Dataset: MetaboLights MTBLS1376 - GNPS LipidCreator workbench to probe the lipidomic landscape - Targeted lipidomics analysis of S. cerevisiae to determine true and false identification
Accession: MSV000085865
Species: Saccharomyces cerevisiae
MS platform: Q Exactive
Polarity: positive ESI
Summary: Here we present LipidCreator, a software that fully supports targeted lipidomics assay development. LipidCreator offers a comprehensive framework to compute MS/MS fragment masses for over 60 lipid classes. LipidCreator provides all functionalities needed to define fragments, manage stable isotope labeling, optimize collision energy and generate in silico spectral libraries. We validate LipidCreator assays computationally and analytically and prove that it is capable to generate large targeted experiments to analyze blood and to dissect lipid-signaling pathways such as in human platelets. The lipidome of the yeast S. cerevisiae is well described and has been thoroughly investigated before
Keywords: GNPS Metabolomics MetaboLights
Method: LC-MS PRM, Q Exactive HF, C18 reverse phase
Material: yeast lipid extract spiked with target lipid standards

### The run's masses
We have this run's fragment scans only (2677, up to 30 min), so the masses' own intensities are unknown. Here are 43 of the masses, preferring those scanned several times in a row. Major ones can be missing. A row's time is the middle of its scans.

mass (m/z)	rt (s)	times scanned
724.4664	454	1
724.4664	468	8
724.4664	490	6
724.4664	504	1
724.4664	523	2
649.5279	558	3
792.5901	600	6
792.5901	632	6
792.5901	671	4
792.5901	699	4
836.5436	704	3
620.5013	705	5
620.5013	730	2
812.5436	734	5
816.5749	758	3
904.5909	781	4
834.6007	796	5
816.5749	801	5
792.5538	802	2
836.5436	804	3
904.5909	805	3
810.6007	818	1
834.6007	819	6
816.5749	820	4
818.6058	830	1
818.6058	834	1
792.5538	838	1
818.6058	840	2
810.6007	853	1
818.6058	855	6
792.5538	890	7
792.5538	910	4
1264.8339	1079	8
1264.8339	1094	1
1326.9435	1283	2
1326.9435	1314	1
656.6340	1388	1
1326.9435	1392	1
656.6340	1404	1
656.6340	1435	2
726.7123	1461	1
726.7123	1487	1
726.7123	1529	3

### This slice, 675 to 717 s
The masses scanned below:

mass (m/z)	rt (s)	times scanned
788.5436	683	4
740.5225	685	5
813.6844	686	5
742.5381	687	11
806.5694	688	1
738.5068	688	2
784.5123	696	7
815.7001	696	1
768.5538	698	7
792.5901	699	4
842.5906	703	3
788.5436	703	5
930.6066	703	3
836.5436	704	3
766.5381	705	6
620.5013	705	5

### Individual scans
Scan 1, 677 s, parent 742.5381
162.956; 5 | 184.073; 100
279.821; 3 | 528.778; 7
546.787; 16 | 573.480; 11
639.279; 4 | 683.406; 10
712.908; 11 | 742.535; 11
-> Tentative composition C41H77NO8P+. Likely class: Glycerophospholipids. A better scan would help confirm this.
Assigned peaks: 742.535 = C41H77NO8P+ precursor; 184.073 = C5H15NO4P+

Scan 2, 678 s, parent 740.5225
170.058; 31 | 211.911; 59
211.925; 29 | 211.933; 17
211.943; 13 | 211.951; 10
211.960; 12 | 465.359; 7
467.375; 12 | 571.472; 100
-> Ion C41H75NO8P+, likely [M+H]+ of C41H74NO8P; structure open. Likely class: Glycerophospholipids.
Ranked candidates for C41H74NO8P [M+H]+: CCCCCC=CCC=CCC=CCCCCC(=O)OC(COC(=O)CCCCCCCC=CCCCCCC)COP(=O)(O)OCCN(C)C (0.14); CCC=CCC=CCC=CCCCCCCCC(=O)OCC(COP(=O)(O)OCCN(C)C)OC(=O)CCCCCCCC=CCCCCCC (0.13); not listed (0.73)
Assigned peaks: 571.472 = C37H63O4+; 467.375 = C31H49NO2+•; 465.359 = C28H49O5+; 170.058 = C4H13NO4P+

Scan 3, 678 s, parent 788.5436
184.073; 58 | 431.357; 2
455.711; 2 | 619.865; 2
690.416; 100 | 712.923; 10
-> Tentative composition C42H79NO10P+. Much of the strong signal is not assigned to this ion.

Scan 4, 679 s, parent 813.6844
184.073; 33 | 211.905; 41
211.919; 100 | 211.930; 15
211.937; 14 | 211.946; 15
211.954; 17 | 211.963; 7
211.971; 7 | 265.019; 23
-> Ion formula C47H94N2O6P+; adduct and structure open. A better scan would help confirm this. Much of the strong signal is not assigned to this ion.

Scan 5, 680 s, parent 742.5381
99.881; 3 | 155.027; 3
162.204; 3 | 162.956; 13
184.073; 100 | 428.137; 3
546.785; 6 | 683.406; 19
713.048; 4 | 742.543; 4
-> Ion formula C41H77NO8P+; adduct and structure open. Likely class: Glycerophospholipids. A better scan would help confirm this.
Assigned peaks: 742.543 = C41H77NO8P+ precursor; 184.073 = C5H15NO4P+

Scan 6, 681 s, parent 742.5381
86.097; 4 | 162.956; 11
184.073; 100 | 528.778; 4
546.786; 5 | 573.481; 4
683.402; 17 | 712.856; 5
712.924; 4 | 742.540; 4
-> Tentative composition C41H77NO8P+. Likely class: Glycerophospholipids.
Assigned peaks: 742.540 = C41H77NO8P+ precursor; 184.073 = C5H15NO4P+

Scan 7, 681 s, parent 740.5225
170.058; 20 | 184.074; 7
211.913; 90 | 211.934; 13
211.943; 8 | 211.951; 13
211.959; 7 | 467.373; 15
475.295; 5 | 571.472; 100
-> Ion C41H75NO8P+, likely [M+H]+ of C41H74NO8P; structure open. Likely class: Glycerophospholipids.
Ranked candidates for C41H74NO8P [M+H]+: CCCCCC=CCC=CCC=CCCCCC(=O)OC(COC(=O)CCCCCCCC=CCCCCCC)COP(=O)(O)OCCN(C)C (0.14); CCC=CCC=CCC=CCCCCCCCC(=O)OCC(COP(=O)(O)OCCN(C)C)OC(=O)CCCCCCCC=CCCCCCC (0.13); not listed (0.73)
Assigned peaks: 571.472 = C37H63O4+; 467.373 = C28H51O5+; 184.074 = C5H15NO4P+; 170.058 = C4H13NO4P+

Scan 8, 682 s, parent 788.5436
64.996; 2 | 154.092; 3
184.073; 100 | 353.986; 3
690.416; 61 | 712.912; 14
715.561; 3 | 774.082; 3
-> Tentative composition C42H79NO10P+.
Assigned peaks: 184.073 = C5H15NO4P+

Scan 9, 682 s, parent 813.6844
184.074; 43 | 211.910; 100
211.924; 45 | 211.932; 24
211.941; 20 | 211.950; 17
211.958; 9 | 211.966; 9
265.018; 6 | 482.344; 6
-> Tentative composition C47H94N2O6P+. Much of the strong signal is not assigned to this ion.

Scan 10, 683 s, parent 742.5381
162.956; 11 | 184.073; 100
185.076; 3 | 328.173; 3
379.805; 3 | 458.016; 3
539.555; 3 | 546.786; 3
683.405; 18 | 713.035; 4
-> Ion formula C41H77NO8P+; adduct and structure open. Likely class: Glycerophospholipids. A better scan would help confirm this.
Assigned peaks: 184.073 = C5H15NO4P+

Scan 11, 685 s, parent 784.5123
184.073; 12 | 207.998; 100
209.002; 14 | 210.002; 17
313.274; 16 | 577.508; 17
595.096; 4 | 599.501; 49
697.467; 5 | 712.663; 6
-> phosphatidylserine; PS 36:4; C42H74NO10P; [M+H]+.
Assigned peaks: 577.508 = C36H67NO4+•; 313.274 = C19H37O3+

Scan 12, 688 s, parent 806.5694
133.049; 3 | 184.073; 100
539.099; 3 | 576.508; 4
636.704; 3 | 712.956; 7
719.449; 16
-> Level 3: PC 38:6 | C46H80NO8P | [M+H]+. Only the total of carbons and double bonds is known.
Assigned peaks: 184.073 = C5H15NO4P+

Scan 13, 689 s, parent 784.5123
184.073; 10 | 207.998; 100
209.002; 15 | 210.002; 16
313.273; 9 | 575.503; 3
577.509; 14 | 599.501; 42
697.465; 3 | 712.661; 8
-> Fragments are those of a phosphatidylserine. Mass fits PS 36:4, C42H74NO10P, as [M+H]+.
Assigned peaks: 313.273 = C19H37O3+

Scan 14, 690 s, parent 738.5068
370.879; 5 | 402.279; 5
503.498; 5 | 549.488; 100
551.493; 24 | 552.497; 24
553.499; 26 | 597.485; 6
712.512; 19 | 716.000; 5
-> Tentative composition C41H73NO8P+.
Assigned peaks: 553.499 = C38H65O2+; 549.488 = C35H65O4+; 402.279 = C28H36NO+

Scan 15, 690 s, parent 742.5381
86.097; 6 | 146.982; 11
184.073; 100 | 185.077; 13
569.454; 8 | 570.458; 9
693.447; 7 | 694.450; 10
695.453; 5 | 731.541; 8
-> Tentative composition C41H77NO8P+.
Assigned peaks: 569.454 = C30H66O7P+; 184.073 = C5H15NO4P+; 86.097 = C5H12N+

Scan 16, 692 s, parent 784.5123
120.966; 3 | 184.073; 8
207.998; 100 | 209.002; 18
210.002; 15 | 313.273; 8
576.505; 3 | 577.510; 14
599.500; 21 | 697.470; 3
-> Tentative composition C42H75NO10P+. Likely class: Glycerophospholipids.
Assigned peaks: 313.273 = C19H37O3+; 184.073 = C5H15NO4P+

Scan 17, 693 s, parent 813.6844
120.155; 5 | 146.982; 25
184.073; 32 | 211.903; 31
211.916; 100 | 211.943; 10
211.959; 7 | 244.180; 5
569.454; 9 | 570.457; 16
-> Ion formula C47H94N2O6P+; adduct and structure open. Much of the strong signal is not assigned to this ion.

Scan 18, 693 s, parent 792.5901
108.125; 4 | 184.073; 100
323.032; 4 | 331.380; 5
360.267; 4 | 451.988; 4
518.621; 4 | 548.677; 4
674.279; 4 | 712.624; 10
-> Lipid: PC O-38:6 (C46H82NO7P, [M+H]+).
Assigned peaks: 712.624 = C46H82NO4+; 184.073 = C5H15NO4P+

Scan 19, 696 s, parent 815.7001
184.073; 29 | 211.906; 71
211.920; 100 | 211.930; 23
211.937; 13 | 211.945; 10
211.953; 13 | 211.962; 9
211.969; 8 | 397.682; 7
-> Ion formula C47H96N2O6P+; adduct and structure open. Much of the strong signal is not assigned to this ion.

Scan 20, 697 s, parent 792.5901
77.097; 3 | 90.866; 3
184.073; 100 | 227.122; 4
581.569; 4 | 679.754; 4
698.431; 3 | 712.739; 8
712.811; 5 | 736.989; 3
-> Level 3: PC O-38:6 | C46H82NO7P | [M+H]+.
Assigned peaks: 184.073 = C5H15NO4P+

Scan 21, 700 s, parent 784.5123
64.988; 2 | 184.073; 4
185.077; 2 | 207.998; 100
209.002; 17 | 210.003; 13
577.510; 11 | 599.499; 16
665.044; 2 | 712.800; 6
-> Tentative composition C42H75NO10P+. Likely class: Glycerophospholipids.

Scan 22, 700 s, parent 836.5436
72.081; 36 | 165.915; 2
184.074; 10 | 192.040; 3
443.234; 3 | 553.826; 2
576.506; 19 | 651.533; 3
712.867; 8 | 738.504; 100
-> Tentative composition C46H79NO10P+.

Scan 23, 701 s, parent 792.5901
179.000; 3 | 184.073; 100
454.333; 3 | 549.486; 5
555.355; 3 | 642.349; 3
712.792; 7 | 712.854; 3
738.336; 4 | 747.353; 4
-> ether phosphatidylcholine; PC O-38:6; C46H82NO7P; [M+H]+.
Assigned peaks: 184.073 = C5H15NO4P+

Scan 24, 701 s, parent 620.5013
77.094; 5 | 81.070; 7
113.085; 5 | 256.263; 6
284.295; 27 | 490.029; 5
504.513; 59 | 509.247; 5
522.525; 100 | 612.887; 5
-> A weak lead: CerP 34:0;O2, C34H70NO6P, [M+H]+. A better scan would help confirm this.
Assigned peaks: 522.525 = C34H68NO2+; 284.295 = C18H38NO+; 256.263 = C16H34NO+; 81.070 = C6H9+

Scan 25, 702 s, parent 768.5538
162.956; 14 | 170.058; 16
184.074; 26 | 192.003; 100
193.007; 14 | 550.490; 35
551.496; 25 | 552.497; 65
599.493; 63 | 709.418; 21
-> Tentative composition C43H79NO8P+.
Assigned peaks: 599.493 = C38H65NO4+•; 184.074 = C5H15NO4P+; 170.058 = C4H13NO4P+

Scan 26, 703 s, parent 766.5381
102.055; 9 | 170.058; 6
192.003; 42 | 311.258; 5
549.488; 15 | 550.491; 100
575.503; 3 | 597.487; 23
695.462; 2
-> Tentative composition C43H77NO8P+.

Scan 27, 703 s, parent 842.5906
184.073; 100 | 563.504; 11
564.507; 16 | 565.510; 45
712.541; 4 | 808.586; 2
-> Tentative composition C46H85NO10P+. A better scan would help confirm this.
Assigned peaks: 563.504 = C36H67O4+; 184.073 = C5H15NO4P+

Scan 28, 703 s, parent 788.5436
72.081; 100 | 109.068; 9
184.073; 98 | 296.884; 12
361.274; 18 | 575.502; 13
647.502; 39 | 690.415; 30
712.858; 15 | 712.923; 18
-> A weak lead: PS 36:2, C42H78NO10P, [M+H]+.
Assigned peaks: 647.502 = C36H72O7P+; 361.274 = C23H37O3+; 184.073 = C5H15NO4P+; 72.081 = C4H10N+

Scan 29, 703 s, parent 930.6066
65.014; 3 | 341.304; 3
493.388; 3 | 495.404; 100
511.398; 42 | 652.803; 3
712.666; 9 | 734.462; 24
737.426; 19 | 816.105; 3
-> Tentative composition C49H89NO13P+.
Assigned peaks: 737.426 = C36H66O13P+; 734.462 = C37H69NO11P+; 495.404 = C30H55O5+

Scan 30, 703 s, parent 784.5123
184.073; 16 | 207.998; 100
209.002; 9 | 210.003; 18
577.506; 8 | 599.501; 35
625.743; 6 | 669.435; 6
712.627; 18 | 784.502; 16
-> Level 3: PS 36:4 | C42H74NO10P | [M+H]+. Only the total of carbons and double bonds is known.

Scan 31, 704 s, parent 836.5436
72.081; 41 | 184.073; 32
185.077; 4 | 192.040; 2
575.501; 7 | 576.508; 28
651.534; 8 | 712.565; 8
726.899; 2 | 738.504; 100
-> Tentative composition C46H79NO10P+.

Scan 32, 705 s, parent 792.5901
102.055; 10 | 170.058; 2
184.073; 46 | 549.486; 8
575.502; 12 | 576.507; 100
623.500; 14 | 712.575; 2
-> Tentative composition C46H83NO7P+.

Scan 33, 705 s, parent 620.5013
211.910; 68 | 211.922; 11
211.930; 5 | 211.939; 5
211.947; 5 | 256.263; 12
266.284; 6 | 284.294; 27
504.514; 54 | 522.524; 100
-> A weak lead: CerP 34:0;O2, C34H70NO6P, [M+H]+.

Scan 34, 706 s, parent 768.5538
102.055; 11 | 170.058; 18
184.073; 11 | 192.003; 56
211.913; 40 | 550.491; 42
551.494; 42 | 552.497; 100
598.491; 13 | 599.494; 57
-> Tentative composition C43H79NO8P+.

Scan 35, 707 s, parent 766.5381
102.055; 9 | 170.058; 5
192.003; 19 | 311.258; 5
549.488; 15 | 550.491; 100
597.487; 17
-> Tentative composition C43H77NO8P+.

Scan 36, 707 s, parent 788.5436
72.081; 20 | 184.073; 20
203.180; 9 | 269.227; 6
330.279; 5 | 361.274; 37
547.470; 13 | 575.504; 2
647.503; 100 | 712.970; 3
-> [M+H]+ of PS 36:2, C42H78NO10P.
Assigned peaks: 647.503 = C36H72O7P+; 361.274 = C23H37O3+; 330.279 = C22H36NO+; 269.227 = C20H29+; 203.180 = C15H23+; 184.073 = C5H15NO4P+; 72.081 = C4H10N+

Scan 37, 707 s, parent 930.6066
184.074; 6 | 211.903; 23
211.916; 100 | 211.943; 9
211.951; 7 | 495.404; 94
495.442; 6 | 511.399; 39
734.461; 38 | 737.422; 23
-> Tentative composition C49H89NO13P+.
Assigned peaks: 734.461 = C37H69NO11P+; 511.399 = C30H55O6+; 495.442 = C31H59O4+; 495.404 = C30H55O5+; 184.074 = C5H15NO4P+

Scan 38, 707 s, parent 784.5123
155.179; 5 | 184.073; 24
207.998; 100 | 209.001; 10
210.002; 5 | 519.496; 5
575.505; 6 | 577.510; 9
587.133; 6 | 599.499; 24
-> Probably PS 36:4, C42H74NO10P, as [M+H]+.
Assigned peaks: 575.505 = C37H67O4+; 184.073 = C5H15NO4P+; 155.179 = C11H23+

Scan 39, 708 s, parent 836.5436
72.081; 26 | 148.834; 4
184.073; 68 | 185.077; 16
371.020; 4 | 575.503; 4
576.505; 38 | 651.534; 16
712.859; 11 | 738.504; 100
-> Tentative composition C46H79NO10P+.

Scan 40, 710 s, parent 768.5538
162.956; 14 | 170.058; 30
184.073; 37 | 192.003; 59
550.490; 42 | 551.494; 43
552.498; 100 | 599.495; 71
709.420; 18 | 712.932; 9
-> Tentative composition C43H79NO8P+.
Assigned peaks: 552.498 = C34H66NO4+; 184.073 = C5H15NO4P+; 170.058 = C4H13NO4P+

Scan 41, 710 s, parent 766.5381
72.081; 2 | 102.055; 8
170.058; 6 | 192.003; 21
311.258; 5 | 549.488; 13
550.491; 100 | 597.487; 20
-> Tentative composition C43H77NO8P+.

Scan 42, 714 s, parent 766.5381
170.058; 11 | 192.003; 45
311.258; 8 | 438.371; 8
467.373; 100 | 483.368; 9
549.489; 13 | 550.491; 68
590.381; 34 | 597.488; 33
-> Ion C43H77NO8P+, likely [M+H]+ of C43H76NO8P; structure open. Likely class: Glycerophospholipids.
Ranked candidates for C43H76NO8P [M+H]+: CCC=CCC=CCC=CCC=CCC=CCCCC(=O)OC(COC(=O)CCCCCCCCCCCCCCC)COP(=O)(O)OCCN(C)C (0.04); CCCCCC=CCC=CCC=CCC=CCCCC(=O)OCC(COP(=O)(O)OCCN(C)C)OC(=O)CCCCCCCC=CCCCCCC (0.03); CCC=CCC=CCC=CCC=CCCCCC(=O)OC(COC(=O)CCCCCCCC=CCCCCCCCC)COP(=O)(O)OCCN(C)C (0.03); not listed (0.90)
Assigned peaks: 590.381 = C30H57NO8P+; 549.489 = C35H65O4+; 467.373 = C28H51O5+; 438.371 = C23H53NO4P+; 311.258 = C19H35O3+; 170.058 = C4H13NO4P+

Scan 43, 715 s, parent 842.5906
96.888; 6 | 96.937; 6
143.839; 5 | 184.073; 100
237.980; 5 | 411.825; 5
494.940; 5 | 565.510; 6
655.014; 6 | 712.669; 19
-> Tentative composition C46H85NO10P+.
Assigned peaks: 184.073 = C5H15NO4P+

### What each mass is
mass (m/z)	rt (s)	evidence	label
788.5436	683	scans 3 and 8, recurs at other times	tentatively C42H79NO10P+ (the spectrum may be mixed) (perhaps background, or a peak's tail)
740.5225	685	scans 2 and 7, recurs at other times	probably C41H74NO8P [M+H]+ (perhaps background, or a peak's tail)
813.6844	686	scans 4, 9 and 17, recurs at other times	probably C47H94N2O6P+ (the spectrum may be mixed) (perhaps background, or a peak's tail)
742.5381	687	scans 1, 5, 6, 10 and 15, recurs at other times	tentatively C41H77NO8P+ (perhaps background, or a peak's tail)
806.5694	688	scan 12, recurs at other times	PC 38:6, C46H80NO8P [M+H]+ (perhaps background, or a peak's tail)
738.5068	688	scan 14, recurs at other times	tentatively C41H73NO8P+ (perhaps background, or a peak's tail)
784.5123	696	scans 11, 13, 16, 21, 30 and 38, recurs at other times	PS 36:4, C42H74NO10P [M+H]+ (perhaps background, or a peak's tail)
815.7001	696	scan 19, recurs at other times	probably C47H96N2O6P+ (the spectrum may be mixed) (perhaps background, or a peak's tail)
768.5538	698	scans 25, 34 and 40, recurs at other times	tentatively C43H79NO8P+ (perhaps background, or a peak's tail)
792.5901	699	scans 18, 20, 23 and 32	PC O-38:6, C46H82NO7P [M+H]+
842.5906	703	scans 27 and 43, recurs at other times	tentatively C46H85NO10P+ (perhaps background, or a peak's tail)
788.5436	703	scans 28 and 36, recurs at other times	PS 36:2, C42H78NO10P [M+H]+ (perhaps background, or a peak's tail)
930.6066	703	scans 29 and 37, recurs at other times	tentatively C49H89NO13P+ (perhaps background, or a peak's tail)
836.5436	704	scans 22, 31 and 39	tentatively C46H79NO10P+
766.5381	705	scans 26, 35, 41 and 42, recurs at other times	probably C43H76NO8P [M+H]+ (perhaps background, or a peak's tail)
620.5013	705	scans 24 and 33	tentatively CerP 34:0;O2, C34H70NO6P [M+H]+